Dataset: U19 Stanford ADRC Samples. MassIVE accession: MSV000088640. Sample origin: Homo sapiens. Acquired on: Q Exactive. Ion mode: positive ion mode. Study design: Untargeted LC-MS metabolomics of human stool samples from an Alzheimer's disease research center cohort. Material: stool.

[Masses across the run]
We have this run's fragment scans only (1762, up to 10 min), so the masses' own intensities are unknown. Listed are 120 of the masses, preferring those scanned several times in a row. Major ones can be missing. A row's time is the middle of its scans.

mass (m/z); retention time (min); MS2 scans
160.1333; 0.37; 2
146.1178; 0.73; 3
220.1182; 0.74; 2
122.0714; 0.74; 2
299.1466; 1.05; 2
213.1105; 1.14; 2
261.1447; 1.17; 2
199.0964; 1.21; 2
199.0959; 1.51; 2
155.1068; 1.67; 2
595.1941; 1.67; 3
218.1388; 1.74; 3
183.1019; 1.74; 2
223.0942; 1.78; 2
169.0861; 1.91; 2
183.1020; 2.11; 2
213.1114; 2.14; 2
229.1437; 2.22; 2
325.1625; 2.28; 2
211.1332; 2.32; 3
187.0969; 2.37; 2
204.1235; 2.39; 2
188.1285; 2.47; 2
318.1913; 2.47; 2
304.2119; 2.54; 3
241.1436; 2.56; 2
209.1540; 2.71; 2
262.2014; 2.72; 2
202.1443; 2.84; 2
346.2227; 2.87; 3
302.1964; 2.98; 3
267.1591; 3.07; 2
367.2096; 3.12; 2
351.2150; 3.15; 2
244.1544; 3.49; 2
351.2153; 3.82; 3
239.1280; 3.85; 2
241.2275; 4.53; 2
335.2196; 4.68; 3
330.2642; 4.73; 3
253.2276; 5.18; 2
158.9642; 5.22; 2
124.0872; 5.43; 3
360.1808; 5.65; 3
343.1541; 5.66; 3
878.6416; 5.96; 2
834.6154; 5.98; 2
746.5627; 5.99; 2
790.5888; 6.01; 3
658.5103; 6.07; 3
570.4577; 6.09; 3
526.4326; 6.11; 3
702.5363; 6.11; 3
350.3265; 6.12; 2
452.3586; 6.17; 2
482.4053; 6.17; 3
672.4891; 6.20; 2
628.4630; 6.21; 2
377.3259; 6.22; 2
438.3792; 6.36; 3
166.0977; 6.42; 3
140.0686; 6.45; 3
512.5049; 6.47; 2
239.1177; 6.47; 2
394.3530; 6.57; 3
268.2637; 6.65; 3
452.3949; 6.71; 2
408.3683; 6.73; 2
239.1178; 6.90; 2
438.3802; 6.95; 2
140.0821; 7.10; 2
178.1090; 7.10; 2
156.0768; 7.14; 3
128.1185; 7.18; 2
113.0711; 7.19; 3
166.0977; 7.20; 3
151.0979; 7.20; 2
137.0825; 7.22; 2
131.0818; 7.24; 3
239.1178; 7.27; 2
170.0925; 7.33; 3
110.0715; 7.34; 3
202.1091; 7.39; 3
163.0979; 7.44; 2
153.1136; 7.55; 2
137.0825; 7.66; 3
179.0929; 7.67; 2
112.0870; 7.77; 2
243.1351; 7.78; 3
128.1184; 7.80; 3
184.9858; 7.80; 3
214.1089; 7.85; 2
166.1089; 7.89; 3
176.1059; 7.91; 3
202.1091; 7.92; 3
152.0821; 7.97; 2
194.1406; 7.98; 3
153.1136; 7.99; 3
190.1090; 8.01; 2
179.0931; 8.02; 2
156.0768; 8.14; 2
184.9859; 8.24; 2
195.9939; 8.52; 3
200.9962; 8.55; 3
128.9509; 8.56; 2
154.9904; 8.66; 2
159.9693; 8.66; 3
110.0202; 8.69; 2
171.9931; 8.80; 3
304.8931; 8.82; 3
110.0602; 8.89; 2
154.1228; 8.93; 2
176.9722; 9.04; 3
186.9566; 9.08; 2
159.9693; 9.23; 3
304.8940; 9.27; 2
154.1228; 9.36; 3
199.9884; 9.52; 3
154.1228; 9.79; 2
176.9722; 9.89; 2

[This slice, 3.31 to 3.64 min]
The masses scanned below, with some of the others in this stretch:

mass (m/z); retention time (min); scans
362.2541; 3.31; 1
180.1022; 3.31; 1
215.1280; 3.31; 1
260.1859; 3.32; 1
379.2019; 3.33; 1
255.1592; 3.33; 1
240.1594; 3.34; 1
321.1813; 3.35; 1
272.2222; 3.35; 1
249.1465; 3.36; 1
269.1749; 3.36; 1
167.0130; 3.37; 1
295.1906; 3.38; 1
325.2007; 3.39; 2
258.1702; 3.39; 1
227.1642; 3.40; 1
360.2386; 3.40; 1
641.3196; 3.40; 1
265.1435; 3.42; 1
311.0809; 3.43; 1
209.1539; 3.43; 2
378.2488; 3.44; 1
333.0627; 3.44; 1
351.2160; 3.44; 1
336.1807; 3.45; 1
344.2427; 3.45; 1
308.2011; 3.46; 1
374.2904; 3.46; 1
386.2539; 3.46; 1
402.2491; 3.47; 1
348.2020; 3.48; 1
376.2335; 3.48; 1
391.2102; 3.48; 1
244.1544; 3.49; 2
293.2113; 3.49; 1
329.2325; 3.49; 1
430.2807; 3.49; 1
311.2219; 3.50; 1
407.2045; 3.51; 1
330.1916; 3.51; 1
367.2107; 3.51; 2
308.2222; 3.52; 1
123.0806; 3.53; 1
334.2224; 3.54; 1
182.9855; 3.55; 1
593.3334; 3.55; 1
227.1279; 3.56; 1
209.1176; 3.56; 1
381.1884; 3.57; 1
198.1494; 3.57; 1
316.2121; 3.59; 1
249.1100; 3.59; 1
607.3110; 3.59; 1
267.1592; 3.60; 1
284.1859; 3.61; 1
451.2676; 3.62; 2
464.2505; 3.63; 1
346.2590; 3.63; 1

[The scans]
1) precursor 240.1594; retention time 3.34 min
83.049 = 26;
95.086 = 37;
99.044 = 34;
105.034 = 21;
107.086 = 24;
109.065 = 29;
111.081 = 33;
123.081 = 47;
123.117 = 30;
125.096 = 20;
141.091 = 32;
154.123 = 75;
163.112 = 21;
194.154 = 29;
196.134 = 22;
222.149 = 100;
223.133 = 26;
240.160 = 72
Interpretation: The ion is C13H22NO3+. Confidence 0.99.
Fragment ions: 240.160: C13H22NO3+ precursor | 223.133: C13H19O3+ | 222.149: C13H20NO2+ | 196.134: C11H18NO2+ | 194.154: C12H20NO+ | 163.112: C11H15O+ | 154.123: C9H16NO+ | 141.091: C8H13O2+ | 125.096: C8H13O+ | 123.117: C9H15+ | 123.081: C8H11O+ | 111.081: C7H11O+ | 109.065: C7H9O+ | 107.086: C8H11+ | 105.034: C7H5O+ | 99.044: C5H7O2+ | 95.086: C7H11+ | 83.049: C5H7O+

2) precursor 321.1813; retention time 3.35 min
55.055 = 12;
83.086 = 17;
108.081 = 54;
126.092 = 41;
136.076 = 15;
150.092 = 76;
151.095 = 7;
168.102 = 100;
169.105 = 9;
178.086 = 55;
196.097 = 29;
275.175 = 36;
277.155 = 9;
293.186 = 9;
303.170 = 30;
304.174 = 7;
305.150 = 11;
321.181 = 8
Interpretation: Ion C17H25N2O4+, likely [M+H]+ of C17H24N2O4; structure open. Confidence 0.92.
Fragment ions: 321.181: C17H25N2O4+ precursor | 305.150: C16H21N2O4+ | 303.170: C17H23N2O3+ | 293.186: C16H25N2O3+ | 277.155: C15H21N2O3+ | 275.175: C16H23N2O2+ | 196.097: C10H14NO3+ | 178.086: C10H12NO2+ | 168.102: C9H14NO2+ | 150.092: C9H12NO+ | 136.076: C8H10NO+ | 126.092: C7H12NO+ | 108.081: C7H10N+ | 83.086: C6H11+ | 55.055: C4H7+

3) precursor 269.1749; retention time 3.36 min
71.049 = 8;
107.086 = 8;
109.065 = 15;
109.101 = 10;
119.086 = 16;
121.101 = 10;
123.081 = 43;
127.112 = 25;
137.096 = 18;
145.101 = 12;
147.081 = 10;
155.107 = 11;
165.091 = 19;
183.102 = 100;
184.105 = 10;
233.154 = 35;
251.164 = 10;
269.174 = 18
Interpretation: The ion is C15H25O4+. Confidence 1.00.
Fragment ions: 269.174: C15H25O4+ precursor | 251.164: C15H23O3+ | 233.154: C15H21O2+ | 183.102: C10H15O3+ | 165.091: C10H13O2+ | 155.107: C9H15O2+ | 147.081: C10H11O+ | 145.101: C11H13+ | 137.096: C9H13O+ | 127.112: C8H15O+ | 123.081: C8H11O+ | 121.101: C9H13+ | 119.086: C9H11+ | 109.101: C8H13+ | 109.065: C7H9O+ | 107.086: C8H11+ | 71.049: C4H7O+

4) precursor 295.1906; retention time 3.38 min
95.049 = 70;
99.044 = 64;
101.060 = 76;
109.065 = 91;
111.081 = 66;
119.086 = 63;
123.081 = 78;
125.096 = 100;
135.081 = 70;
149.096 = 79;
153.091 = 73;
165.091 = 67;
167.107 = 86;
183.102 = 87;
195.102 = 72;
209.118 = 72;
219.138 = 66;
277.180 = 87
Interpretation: The ion is C17H27O4+. Confidence 1.00.
Fragment ions: 277.180: C17H25O3+ | 219.138: C14H19O2+ | 209.118: C12H17O3+ | 195.102: C11H15O3+ | 183.102: C10H15O3+ | 167.107: C10H15O2+ | 165.091: C10H13O2+ | 153.091: C9H13O2+ | 149.096: C10H13O+ | 135.081: C9H11O+ | 125.096: C8H13O+ | 123.081: C8H11O+ | 119.086: C9H11+ | 111.081: C7H11O+ | 109.065: C7H9O+ | 101.060: C5H9O2+ | 99.044: C5H7O2+ | 95.049: C6H7O+

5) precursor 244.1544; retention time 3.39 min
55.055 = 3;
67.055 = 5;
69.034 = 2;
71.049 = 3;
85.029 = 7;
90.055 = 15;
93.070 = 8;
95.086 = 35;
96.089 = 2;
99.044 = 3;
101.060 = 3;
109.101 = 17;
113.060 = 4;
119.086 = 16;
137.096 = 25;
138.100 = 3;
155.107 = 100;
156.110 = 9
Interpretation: The ion is C12H22NO4+. Confidence 1.00.
Fragment ions: 155.107: C9H15O2+ | 137.096: C9H13O+ | 119.086: C9H11+ | 113.060: C6H9O2+ | 109.101: C8H13+ | 95.086: C7H11+ | 93.070: C7H9+ | 90.055: C3H8NO2+ | 85.029: C4H5O2+ | 67.055: C5H7+

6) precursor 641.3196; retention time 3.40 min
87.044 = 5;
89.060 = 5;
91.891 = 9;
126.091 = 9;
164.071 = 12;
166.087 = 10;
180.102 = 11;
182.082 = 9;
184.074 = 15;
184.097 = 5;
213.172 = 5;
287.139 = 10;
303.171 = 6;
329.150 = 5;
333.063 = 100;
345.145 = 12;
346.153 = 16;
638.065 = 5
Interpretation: Small ions: 166.087 C9H12NO2+, 126.091 C7H12NO+. No formula scored well. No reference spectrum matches.

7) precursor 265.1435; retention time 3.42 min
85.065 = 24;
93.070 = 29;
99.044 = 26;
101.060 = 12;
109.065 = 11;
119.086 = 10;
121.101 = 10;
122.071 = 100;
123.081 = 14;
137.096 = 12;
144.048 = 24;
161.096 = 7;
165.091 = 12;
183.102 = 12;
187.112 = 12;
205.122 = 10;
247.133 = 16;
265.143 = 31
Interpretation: Ion C15H21O4+, likely [M+H]+ of C15H20O4; structure open. This scan alone may not settle the call. Confidence 0.80.
Fragment ions: 265.143: C15H21O4+ precursor | 247.133: C15H19O3+ | 205.122: C13H17O2+ | 187.112: C13H15O+ | 183.102: C10H15O3+ | 165.091: C10H13O2+ | 161.096: C11H13O+ | 137.096: C9H13O+ | 123.081: C8H11O+ | 121.101: C9H13+ | 119.086: C9H11+ | 109.065: C7H9O+ | 101.060: C5H9O2+ | 99.044: C5H7O2+ | 93.070: C7H9+ | 85.065: C5H9O+

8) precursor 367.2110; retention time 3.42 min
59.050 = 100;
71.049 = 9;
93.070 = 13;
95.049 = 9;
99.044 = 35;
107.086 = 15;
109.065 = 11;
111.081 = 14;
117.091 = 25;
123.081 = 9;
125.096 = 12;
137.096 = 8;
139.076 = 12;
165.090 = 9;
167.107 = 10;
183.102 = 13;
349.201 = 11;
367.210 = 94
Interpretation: Precursor loses H2O to 349.201. Ranked ion formulas (unconfirmed): C20H31O6+ 0.89. If C20H31O6+: assigned ions: 349.201 C20H29O5+, 183.102 C10H15O3+, 167.107 C10H15O2+, 165.090 C10H13O2+, 139.076 C8H11O2+, 137.096 C9H13O+, 125.096 C8H13O+, 123.081 C8H11O+, 117.091 C6H13O2+, 111.081 C7H11O+, 109.065 C7H9O+, 107.086 C8H11+, 99.044 C5H7O2+, 95.049 C6H7O+, 93.070 C7H9+, 71.049 C4H7O+, 59.050 C3H7O+. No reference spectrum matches.

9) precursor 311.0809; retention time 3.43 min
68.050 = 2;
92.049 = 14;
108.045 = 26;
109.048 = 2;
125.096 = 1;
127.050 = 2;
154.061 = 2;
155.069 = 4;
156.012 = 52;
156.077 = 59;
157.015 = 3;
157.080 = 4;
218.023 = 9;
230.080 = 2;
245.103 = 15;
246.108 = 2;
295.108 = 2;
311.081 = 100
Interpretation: Level 2: Sulfadimethoxine | C12H14N4O4S | [M+H]+ | COc1cc(NS(=O)(=O)c2ccc(N)cc2)nc(OC)n1 The isomer Sulfadoxine (COc1ncnc(NS(=O)(=O)c2ccc(N)cc2)c1OC) fits about as well.
Fragment ions: 311.081: C12H15N4O4S+ precursor | 245.103: C12H13N4O2+ | 218.023: C6H8N3O4S+ | 156.077: C6H10N3O2+ | 156.012: C6H6NO2S+ | 154.061: C6H8N3O2+ | 127.050: C5H7N2O2+ | 108.045: C6H6NO+ | 92.049: C6H6N+

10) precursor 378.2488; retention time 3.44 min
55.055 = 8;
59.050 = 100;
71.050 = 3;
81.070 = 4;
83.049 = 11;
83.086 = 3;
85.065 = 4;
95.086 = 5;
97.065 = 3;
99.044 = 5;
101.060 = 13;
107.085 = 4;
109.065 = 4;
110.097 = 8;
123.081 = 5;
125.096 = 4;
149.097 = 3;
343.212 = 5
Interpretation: Ion C18H36NO7+, likely [M+NH4]+ of C18H32O7; structure open. Confidence 0.97.
Fragment ions: 343.212: C18H31O6+ | 125.096: C8H13O+ | 123.081: C8H11O+ | 109.065: C7H9O+ | 101.060: C5H9O2+ | 99.044: C5H7O2+ | 95.086: C7H11+ | 83.049: C5H7O+ | 59.050: C3H7O+ | 55.055: C4H7+

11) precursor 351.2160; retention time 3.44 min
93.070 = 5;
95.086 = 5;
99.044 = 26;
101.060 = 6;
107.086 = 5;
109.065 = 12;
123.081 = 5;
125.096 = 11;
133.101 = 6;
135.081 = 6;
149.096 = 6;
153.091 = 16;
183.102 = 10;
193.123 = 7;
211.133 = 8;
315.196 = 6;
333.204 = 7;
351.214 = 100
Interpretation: Precursor loses 2 H2O to 315.196. Ranked ion formulas (unconfirmed): C20H31O5+ 0.87. If C20H31O5+: assigned ions: 315.196 C20H27O3+, 211.133 C12H19O3+, 193.123 C12H17O2+, 183.102 C10H15O3+, 153.091 C9H13O2+, 149.096 C10H13O+, 135.081 C9H11O+, 133.101 C10H13+, 125.096 C8H13O+, 123.081 C8H11O+, 109.065 C7H9O+, 107.086 C8H11+, 101.060 C5H9O2+, 99.044 C5H7O2+, 95.086 C7H11+, 93.070 C7H9+. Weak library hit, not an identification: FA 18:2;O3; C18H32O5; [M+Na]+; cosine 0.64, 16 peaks.

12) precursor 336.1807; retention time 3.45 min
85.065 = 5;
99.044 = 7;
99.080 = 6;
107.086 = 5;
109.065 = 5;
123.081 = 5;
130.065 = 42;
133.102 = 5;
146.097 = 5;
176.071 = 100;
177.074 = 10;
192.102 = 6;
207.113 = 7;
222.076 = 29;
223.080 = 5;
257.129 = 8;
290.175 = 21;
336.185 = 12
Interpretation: Ion C18H26NO5+, likely [M+H]+ of C18H25NO5; structure open. Confidence 0.95. Likely class: Carboxylic acids and derivatives.
Fragment ions: 290.175: C17H24NO3+ | 222.076: C11H12NO4+ | 192.102: C11H14NO2+ | 176.071: C10H10NO2+ | 146.097: C10H12N+ | 133.102: C10H13+ | 130.065: C9H8N+ | 123.081: C8H11O+ | 109.065: C7H9O+ | 107.086: C8H11+ | 99.080: C6H11O+ | 99.044: C5H7O2+ | 85.065: C5H9O+
Chance of each structure for C18H25NO5 [M+H]+: CCCCCC(=O)CC(NC(Cc1ccccc1)C(=O)O)C(=O)O (in silico), p=0.17 | other, p=0.83

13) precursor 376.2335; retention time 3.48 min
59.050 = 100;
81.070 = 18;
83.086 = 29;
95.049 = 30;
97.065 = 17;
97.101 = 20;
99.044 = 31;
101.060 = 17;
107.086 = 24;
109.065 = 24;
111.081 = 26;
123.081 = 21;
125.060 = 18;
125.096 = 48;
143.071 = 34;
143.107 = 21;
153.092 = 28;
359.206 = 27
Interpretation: Ion C18H34NO7+, likely [M+NH4]+ of C18H30O7; structure open. Confidence 0.97.
Fragment ions: 153.092: C9H13O2+ | 143.107: C8H15O2+ | 143.071: C7H11O3+ | 125.096: C8H13O+ | 125.060: C7H9O2+ | 123.081: C8H11O+ | 111.081: C7H11O+ | 109.065: C7H9O+ | 107.086: C8H11+ | 101.060: C5H9O2+ | 99.044: C5H7O2+ | 97.101: C7H13+ | 97.065: C6H9O+ | 95.049: C6H7O+ | 83.086: C6H11+ | 81.070: C6H9+ | 59.050: C3H7O+

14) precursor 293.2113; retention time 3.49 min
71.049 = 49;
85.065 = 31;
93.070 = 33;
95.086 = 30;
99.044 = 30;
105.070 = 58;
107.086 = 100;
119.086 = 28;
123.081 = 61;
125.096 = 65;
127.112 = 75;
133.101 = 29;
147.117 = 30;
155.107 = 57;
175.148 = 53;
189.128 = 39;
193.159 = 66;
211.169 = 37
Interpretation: The ion is C18H29O3+. Confidence 1.00.
Fragment ions: 211.169: C13H23O2+ | 193.159: C13H21O+ | 189.128: C13H17O+ | 175.148: C13H19+ | 155.107: C9H15O2+ | 147.117: C11H15+ | 133.101: C10H13+ | 127.112: C8H15O+ | 125.096: C8H13O+ | 123.081: C8H11O+ | 119.086: C9H11+ | 107.086: C8H11+ | 105.070: C8H9+ | 99.044: C5H7O2+ | 95.086: C7H11+ | 93.070: C7H9+ | 85.065: C5H9O+ | 71.049: C4H7O+

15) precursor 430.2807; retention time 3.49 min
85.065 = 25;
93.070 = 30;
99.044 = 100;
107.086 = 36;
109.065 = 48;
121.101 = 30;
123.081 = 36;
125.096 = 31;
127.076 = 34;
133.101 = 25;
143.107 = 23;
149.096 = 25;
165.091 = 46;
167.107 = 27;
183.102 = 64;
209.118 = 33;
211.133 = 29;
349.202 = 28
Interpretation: Ion C22H40NO7+, likely [M+NH4]+ of C22H36O7; structure open. This scan alone may not settle the call. Confidence 0.90.
Fragment ions: 349.202: C20H29O5+ | 211.133: C12H19O3+ | 209.118: C12H17O3+ | 183.102: C10H15O3+ | 167.107: C10H15O2+ | 165.091: C10H13O2+ | 149.096: C10H13O+ | 143.107: C8H15O2+ | 133.101: C10H13+ | 127.076: C7H11O2+ | 125.096: C8H13O+ | 123.081: C8H11O+ | 121.101: C9H13+ | 109.065: C7H9O+ | 107.086: C8H11+ | 99.044: C5H7O2+ | 93.070: C7H9+ | 85.065: C5H9O+

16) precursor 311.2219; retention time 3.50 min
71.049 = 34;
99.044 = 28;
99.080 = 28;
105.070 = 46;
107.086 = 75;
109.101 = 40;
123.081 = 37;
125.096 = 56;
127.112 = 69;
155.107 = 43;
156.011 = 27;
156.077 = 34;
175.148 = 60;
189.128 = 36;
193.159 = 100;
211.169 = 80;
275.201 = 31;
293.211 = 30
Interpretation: The ion is C18H31O4+. Confidence 1.00.
Fragment ions: 293.211: C18H29O3+ | 275.201: C18H27O2+ | 211.169: C13H23O2+ | 193.159: C13H21O+ | 175.148: C13H19+ | 155.107: C9H15O2+ | 127.112: C8H15O+ | 125.096: C8H13O+ | 123.081: C8H11O+ | 109.101: C8H13+ | 107.086: C8H11+ | 105.070: C8H9+ | 99.080: C6H11O+ | 99.044: C5H7O2+ | 71.049: C4H7O+

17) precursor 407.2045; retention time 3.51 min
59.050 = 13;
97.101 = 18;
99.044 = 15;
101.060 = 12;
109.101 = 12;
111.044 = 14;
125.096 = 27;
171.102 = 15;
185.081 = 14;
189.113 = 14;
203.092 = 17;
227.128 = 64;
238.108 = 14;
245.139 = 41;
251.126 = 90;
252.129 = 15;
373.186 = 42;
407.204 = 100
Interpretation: Best ion formula, uncertain: C20H32NaO7+. This ion alone may not settle the call. Confidence 0.60.
Fragment ions: 407.204: C20H32NaO7+ precursor | 251.126: C12H20NaO4+ | 245.139: C12H21O5+ | 227.128: C12H19O4+ | 203.092: C9H15O5+ | 189.113: C9H17O4+ | 185.081: C9H13O4+ | 171.102: C9H15O3+ | 125.096: C8H13O+ | 111.044: C6H7O2+ | 109.101: C8H13+ | 101.060: C5H9O2+ | 99.044: C5H7O2+ | 97.101: C7H13+ | 59.050: C3H7O+

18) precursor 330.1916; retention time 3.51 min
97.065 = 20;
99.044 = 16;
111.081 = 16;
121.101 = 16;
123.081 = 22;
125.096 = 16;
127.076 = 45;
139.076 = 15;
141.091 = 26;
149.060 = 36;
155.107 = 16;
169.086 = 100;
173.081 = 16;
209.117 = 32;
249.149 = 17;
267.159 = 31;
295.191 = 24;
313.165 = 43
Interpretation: Ion C16H28NO6+, likely [M+NH4]+ of C16H24O6; structure open. Confidence 0.90.
Fragment ions: 313.165: C16H25O6+ | 267.159: C15H23O4+ | 249.149: C15H21O3+ | 209.117: C12H17O3+ | 173.081: C8H13O4+ | 169.086: C9H13O3+ | 155.107: C9H15O2+ | 149.060: C9H9O2+ | 141.091: C8H13O2+ | 139.076: C8H11O2+ | 127.076: C7H11O2+ | 125.096: C8H13O+ | 123.081: C8H11O+ | 121.101: C9H13+ | 111.081: C7H11O+ | 99.044: C5H7O2+ | 97.065: C6H9O+

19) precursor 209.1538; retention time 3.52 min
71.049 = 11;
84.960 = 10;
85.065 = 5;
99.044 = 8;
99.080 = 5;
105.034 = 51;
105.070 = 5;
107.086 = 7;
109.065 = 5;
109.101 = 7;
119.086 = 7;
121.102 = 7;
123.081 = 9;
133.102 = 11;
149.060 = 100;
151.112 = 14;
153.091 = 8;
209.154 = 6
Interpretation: Best ion formula, uncertain: C13H21O2+. Much of the strong signal is not assigned to this ion.

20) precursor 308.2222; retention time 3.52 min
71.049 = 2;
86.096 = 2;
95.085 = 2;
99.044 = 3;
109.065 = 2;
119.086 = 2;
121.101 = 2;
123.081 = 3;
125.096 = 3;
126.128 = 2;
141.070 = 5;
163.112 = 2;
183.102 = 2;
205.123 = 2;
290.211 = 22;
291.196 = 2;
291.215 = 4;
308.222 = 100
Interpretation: The ion is C18H30NO3+. Confidence 1.00.
Fragment ions: 308.222: C18H30NO3+ precursor | 291.196: C18H27O3+ | 290.211: C18H28NO2+ | 205.123: C13H17O2+ | 183.102: C10H15O3+ | 163.112: C11H15O+ | 141.070: C11H9+ | 126.128: C8H16N+ | 125.096: C8H13O+ | 123.081: C8H11O+ | 121.101: C9H13+ | 119.086: C9H11+ | 109.065: C7H9O+ | 99.044: C5H7O2+ | 95.085: C7H11+ | 86.096: C5H12N+ | 71.049: C4H7O+

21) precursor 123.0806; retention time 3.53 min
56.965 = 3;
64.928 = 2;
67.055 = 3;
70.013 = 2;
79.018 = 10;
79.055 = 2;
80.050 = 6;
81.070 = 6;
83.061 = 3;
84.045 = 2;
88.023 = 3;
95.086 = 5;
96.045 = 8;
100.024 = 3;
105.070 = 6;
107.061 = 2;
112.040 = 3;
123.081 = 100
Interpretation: Ion C8H11O+, likely [M+H]+ of C8H10O; structure open.

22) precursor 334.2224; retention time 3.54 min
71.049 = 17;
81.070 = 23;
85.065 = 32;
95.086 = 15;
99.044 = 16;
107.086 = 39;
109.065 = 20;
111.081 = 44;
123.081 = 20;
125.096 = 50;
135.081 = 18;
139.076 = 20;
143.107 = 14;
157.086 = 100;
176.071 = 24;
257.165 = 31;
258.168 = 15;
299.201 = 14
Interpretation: The ion is C16H32NO6+. This ion alone may not settle the call. Confidence 0.91.
Fragment ions: 176.071: C10H10NO2+ | 157.086: C8H13O3+ | 143.107: C8H15O2+ | 139.076: C8H11O2+ | 135.081: C9H11O+ | 125.096: C8H13O+ | 123.081: C8H11O+ | 111.081: C7H11O+ | 109.065: C7H9O+ | 107.086: C8H11+ | 99.044: C5H7O2+ | 95.086: C7H11+ | 85.065: C5H9O+ | 81.070: C6H9+ | 71.049: C4H7O+

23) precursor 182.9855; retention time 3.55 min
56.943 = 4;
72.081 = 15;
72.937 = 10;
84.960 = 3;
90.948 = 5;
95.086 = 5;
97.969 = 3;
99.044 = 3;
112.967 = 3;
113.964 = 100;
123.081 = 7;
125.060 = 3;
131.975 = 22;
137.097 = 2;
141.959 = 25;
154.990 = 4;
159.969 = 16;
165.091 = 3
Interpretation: Reads as inorganic or metal-containing ion. Confidence 0.80.

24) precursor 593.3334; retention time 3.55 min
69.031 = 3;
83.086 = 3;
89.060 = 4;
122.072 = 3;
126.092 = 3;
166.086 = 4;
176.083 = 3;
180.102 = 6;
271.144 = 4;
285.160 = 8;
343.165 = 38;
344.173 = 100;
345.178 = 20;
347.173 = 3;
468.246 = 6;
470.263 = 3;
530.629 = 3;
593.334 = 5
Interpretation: Ion C33H45N4O6+, likely [M+H]+ of C33H44N4O6; structure open. Confidence 0.72.
Fragment ions: 593.334: C33H45N4O6+ precursor | 344.173: C19H24N2O4+• | 343.165: C19H23N2O4+ | 285.160: C17H21N2O2+ | 180.102: C10H14NO2+ | 166.086: C9H12NO2+
Chance of each structure for C33H44N4O6 [M+H]+: CCC1=C(C)C(Cc2[nH]c(C=C3N=C(CC4NC(=O)C(C)C4CC)C(C)=C3CCC(=O)O)c(CCC(=O)O)c2C)NC1=O (in silico), p=0.16 | other, p=0.84

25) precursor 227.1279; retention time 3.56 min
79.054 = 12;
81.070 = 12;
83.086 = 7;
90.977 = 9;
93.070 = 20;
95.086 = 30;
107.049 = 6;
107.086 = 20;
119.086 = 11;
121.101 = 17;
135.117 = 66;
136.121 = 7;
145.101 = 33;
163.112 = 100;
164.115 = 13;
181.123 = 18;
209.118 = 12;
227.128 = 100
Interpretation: The ion is C12H19O4+. Confidence 1.00.
Fragment ions: 227.128: C12H19O4+ precursor | 209.118: C12H17O3+ | 181.123: C11H17O2+ | 163.112: C11H15O+ | 145.101: C11H13+ | 135.117: C10H15+ | 121.101: C9H13+ | 119.086: C9H11+ | 107.086: C8H11+ | 107.049: C7H7O+ | 95.086: C7H11+ | 93.070: C7H9+ | 83.086: C6H11+ | 81.070: C6H9+ | 79.054: C6H7+

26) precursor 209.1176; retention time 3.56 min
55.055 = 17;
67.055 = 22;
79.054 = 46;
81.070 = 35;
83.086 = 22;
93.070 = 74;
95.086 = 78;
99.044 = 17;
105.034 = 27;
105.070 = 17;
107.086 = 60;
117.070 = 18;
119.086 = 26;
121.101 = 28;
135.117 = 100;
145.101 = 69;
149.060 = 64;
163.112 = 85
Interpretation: The ion is C12H17O3+. Confidence 1.00.
Fragment ions: 163.112: C11H15O+ | 149.060: C9H9O2+ | 145.101: C11H13+ | 135.117: C10H15+ | 121.101: C9H13+ | 119.086: C9H11+ | 117.070: C9H9+ | 107.086: C8H11+ | 105.070: C8H9+ | 105.034: C7H5O+ | 99.044: C5H7O2+ | 95.086: C7H11+ | 93.070: C7H9+ | 83.086: C6H11+ | 81.070: C6H9+ | 79.054: C6H7+ | 67.055: C5H7+ | 55.055: C4H7+

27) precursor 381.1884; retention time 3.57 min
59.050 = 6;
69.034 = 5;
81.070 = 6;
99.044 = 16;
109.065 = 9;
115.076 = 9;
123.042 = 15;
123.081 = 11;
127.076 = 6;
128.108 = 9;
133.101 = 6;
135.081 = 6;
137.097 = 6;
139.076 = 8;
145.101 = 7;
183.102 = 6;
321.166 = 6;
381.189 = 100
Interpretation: Best ion formula, uncertain: C18H30NaO7+. Confidence 0.58.
Fragment ions: 381.189: C18H30NaO7+ precursor | 183.102: C10H15O3+ | 145.101: C11H13+ | 139.076: C8H11O2+ | 137.097: C9H13O+ | 135.081: C9H11O+ | 133.101: C10H13+ | 127.076: C7H11O2+ | 123.081: C8H11O+ | 123.042: C5H8NaO2+ | 115.076: C6H11O2+ | 109.065: C7H9O+ | 99.044: C5H7O2+ | 81.070: C6H9+ | 69.034: C4H5O+ | 59.050: C3H7O+

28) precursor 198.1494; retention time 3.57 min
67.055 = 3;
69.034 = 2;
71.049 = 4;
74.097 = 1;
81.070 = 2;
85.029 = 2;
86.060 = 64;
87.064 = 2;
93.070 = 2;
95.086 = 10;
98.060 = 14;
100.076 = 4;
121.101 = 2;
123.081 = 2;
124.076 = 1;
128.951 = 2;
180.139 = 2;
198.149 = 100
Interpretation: The ion is C11H20NO2+. Confidence 0.99.
Fragment ions: 198.149: C11H20NO2+ precursor | 100.076: C5H10NO+ | 98.060: C5H8NO+ | 95.086: C7H11+ | 86.060: C4H8NO+ | 71.049: C4H7O+ | 67.055: C5H7+

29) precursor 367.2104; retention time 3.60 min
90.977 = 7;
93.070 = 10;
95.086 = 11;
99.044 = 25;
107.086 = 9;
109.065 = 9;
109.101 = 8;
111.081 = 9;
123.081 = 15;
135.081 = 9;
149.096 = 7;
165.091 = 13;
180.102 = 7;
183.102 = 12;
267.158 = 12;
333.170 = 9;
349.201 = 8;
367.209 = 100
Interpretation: Precursor loses H2O to 349.201. Ranked ion formulas (unconfirmed): C20H31O6+ 0.61. If C20H31O6+: peaks explained: 349.201 C20H29O5+, 333.170 C19H25O5+, 183.102 C10H15O3+, 165.091 C10H13O2+, 149.096 C10H13O+, 135.081 C9H11O+, 123.081 C8H11O+, 111.081 C7H11O+, 109.101 C8H13+, 109.065 C7H9O+, 107.086 C8H11+, 99.044 C5H7O2+, 95.086 C7H11+, 93.070 C7H9+. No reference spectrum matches.

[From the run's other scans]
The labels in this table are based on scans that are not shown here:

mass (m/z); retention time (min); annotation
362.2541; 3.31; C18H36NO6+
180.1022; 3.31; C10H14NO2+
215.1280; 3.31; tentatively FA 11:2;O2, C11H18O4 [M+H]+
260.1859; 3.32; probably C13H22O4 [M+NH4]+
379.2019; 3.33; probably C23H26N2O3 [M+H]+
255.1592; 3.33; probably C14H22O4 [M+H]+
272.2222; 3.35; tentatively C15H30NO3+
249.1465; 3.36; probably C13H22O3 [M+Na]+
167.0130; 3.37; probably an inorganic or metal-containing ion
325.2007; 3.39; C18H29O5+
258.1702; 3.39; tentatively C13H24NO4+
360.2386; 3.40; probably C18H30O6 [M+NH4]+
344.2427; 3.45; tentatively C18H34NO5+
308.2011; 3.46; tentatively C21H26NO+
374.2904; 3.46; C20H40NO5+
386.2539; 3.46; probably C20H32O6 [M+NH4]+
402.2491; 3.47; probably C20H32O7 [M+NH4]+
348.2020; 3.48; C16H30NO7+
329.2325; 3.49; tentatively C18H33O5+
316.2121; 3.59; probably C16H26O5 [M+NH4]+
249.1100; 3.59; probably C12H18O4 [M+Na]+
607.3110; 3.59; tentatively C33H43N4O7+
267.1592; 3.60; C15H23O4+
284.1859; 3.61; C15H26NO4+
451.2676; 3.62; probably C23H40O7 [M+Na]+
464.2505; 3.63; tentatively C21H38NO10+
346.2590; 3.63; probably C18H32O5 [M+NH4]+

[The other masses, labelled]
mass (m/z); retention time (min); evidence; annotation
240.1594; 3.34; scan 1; C13H22NO3+
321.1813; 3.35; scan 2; probably C17H24N2O4 [M+H]+
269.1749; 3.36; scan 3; C15H25O4+
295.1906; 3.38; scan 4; C17H27O4+
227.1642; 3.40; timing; probably [M+H]+ of the molecule that gives 249.1465 (C13H22O3)
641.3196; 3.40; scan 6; unlabelled
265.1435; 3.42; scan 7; probably C15H20O4 [M+H]+
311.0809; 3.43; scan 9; putatively Sulfadimethoxine or an isomer, C12H14N4O4S [M+H]+, often an added standard
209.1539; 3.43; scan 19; tentatively C13H21O2+ (the spectrum may be mixed)
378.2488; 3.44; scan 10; probably C18H32O7 [M+NH4]+
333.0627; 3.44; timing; probably [M+Na]+ of the molecule that gives 311.0809 (putatively Sulfadimethoxine or an isomer), often an added standard
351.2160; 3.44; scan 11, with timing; probably [M+H-H2O]+ of the molecule that gives 386.2539 (C20H32O6)
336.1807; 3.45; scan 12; probably C18H25NO5 [M+H]+
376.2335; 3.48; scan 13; probably C18H30O7 [M+NH4]+
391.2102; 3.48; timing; probably [M+Na]+ of the molecule that gives 386.2539 (C20H32O6)
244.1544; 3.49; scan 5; C12H22NO4+
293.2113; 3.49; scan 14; C18H29O3+
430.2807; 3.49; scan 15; probably C22H36O7 [M+NH4]+
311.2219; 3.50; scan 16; C18H31O4+
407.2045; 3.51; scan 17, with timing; probably [M+Na]+ of the molecule that gives 402.2491 (C20H32O7)
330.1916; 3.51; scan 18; probably C16H24O6 [M+NH4]+
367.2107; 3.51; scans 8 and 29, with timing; probably [M+H-H2O]+ of the molecule that gives 402.2491 (C20H32O7)
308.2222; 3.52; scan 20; C18H30NO3+
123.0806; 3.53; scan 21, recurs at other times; probably C8H10O [M+H]+ (perhaps background, or a peak's tail)
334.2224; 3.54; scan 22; probably C16H32NO6+
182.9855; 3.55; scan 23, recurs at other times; probably an inorganic or metal-containing ion (perhaps background, or a peak's tail)
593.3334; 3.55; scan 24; probably C33H44N4O6 [M+H]+
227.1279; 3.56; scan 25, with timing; probably [M+H]+ of the molecule that gives 249.1100 (C12H18O4)
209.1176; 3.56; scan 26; C12H17O3+
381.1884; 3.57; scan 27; tentatively C18H30NaO7+
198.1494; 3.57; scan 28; C11H20NO2+

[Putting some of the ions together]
- At 3.36 min, 2 masses probably come from one molecule, C13H22O3: 249.1465 [M+Na]+ and 227.1642 [M+H]+.
- At 3.43 min, 2 masses probably come from one molecule, putatively Sulfadimethoxine or an isomer (C12H14N4O4S), often an added standard: 311.0809 [M+H]+ and 333.0627 [M+Na]+.
- At 3.46 min, 3 masses probably come from one molecule, C20H32O6: 386.2539 [M+NH4]+, 391.2102 [M+Na]+ and 351.2160 [M+H-H2O]+.
- At 3.47 min, 3 masses probably come from one molecule, C20H32O7: 402.2491 [M+NH4]+, 407.2045 [M+Na]+ and 367.2107 [M+H-H2O]+.
- At 3.59 min, 2 masses probably come from one molecule, C12H18O4: 249.1100 [M+Na]+ and 227.1279 [M+H]+.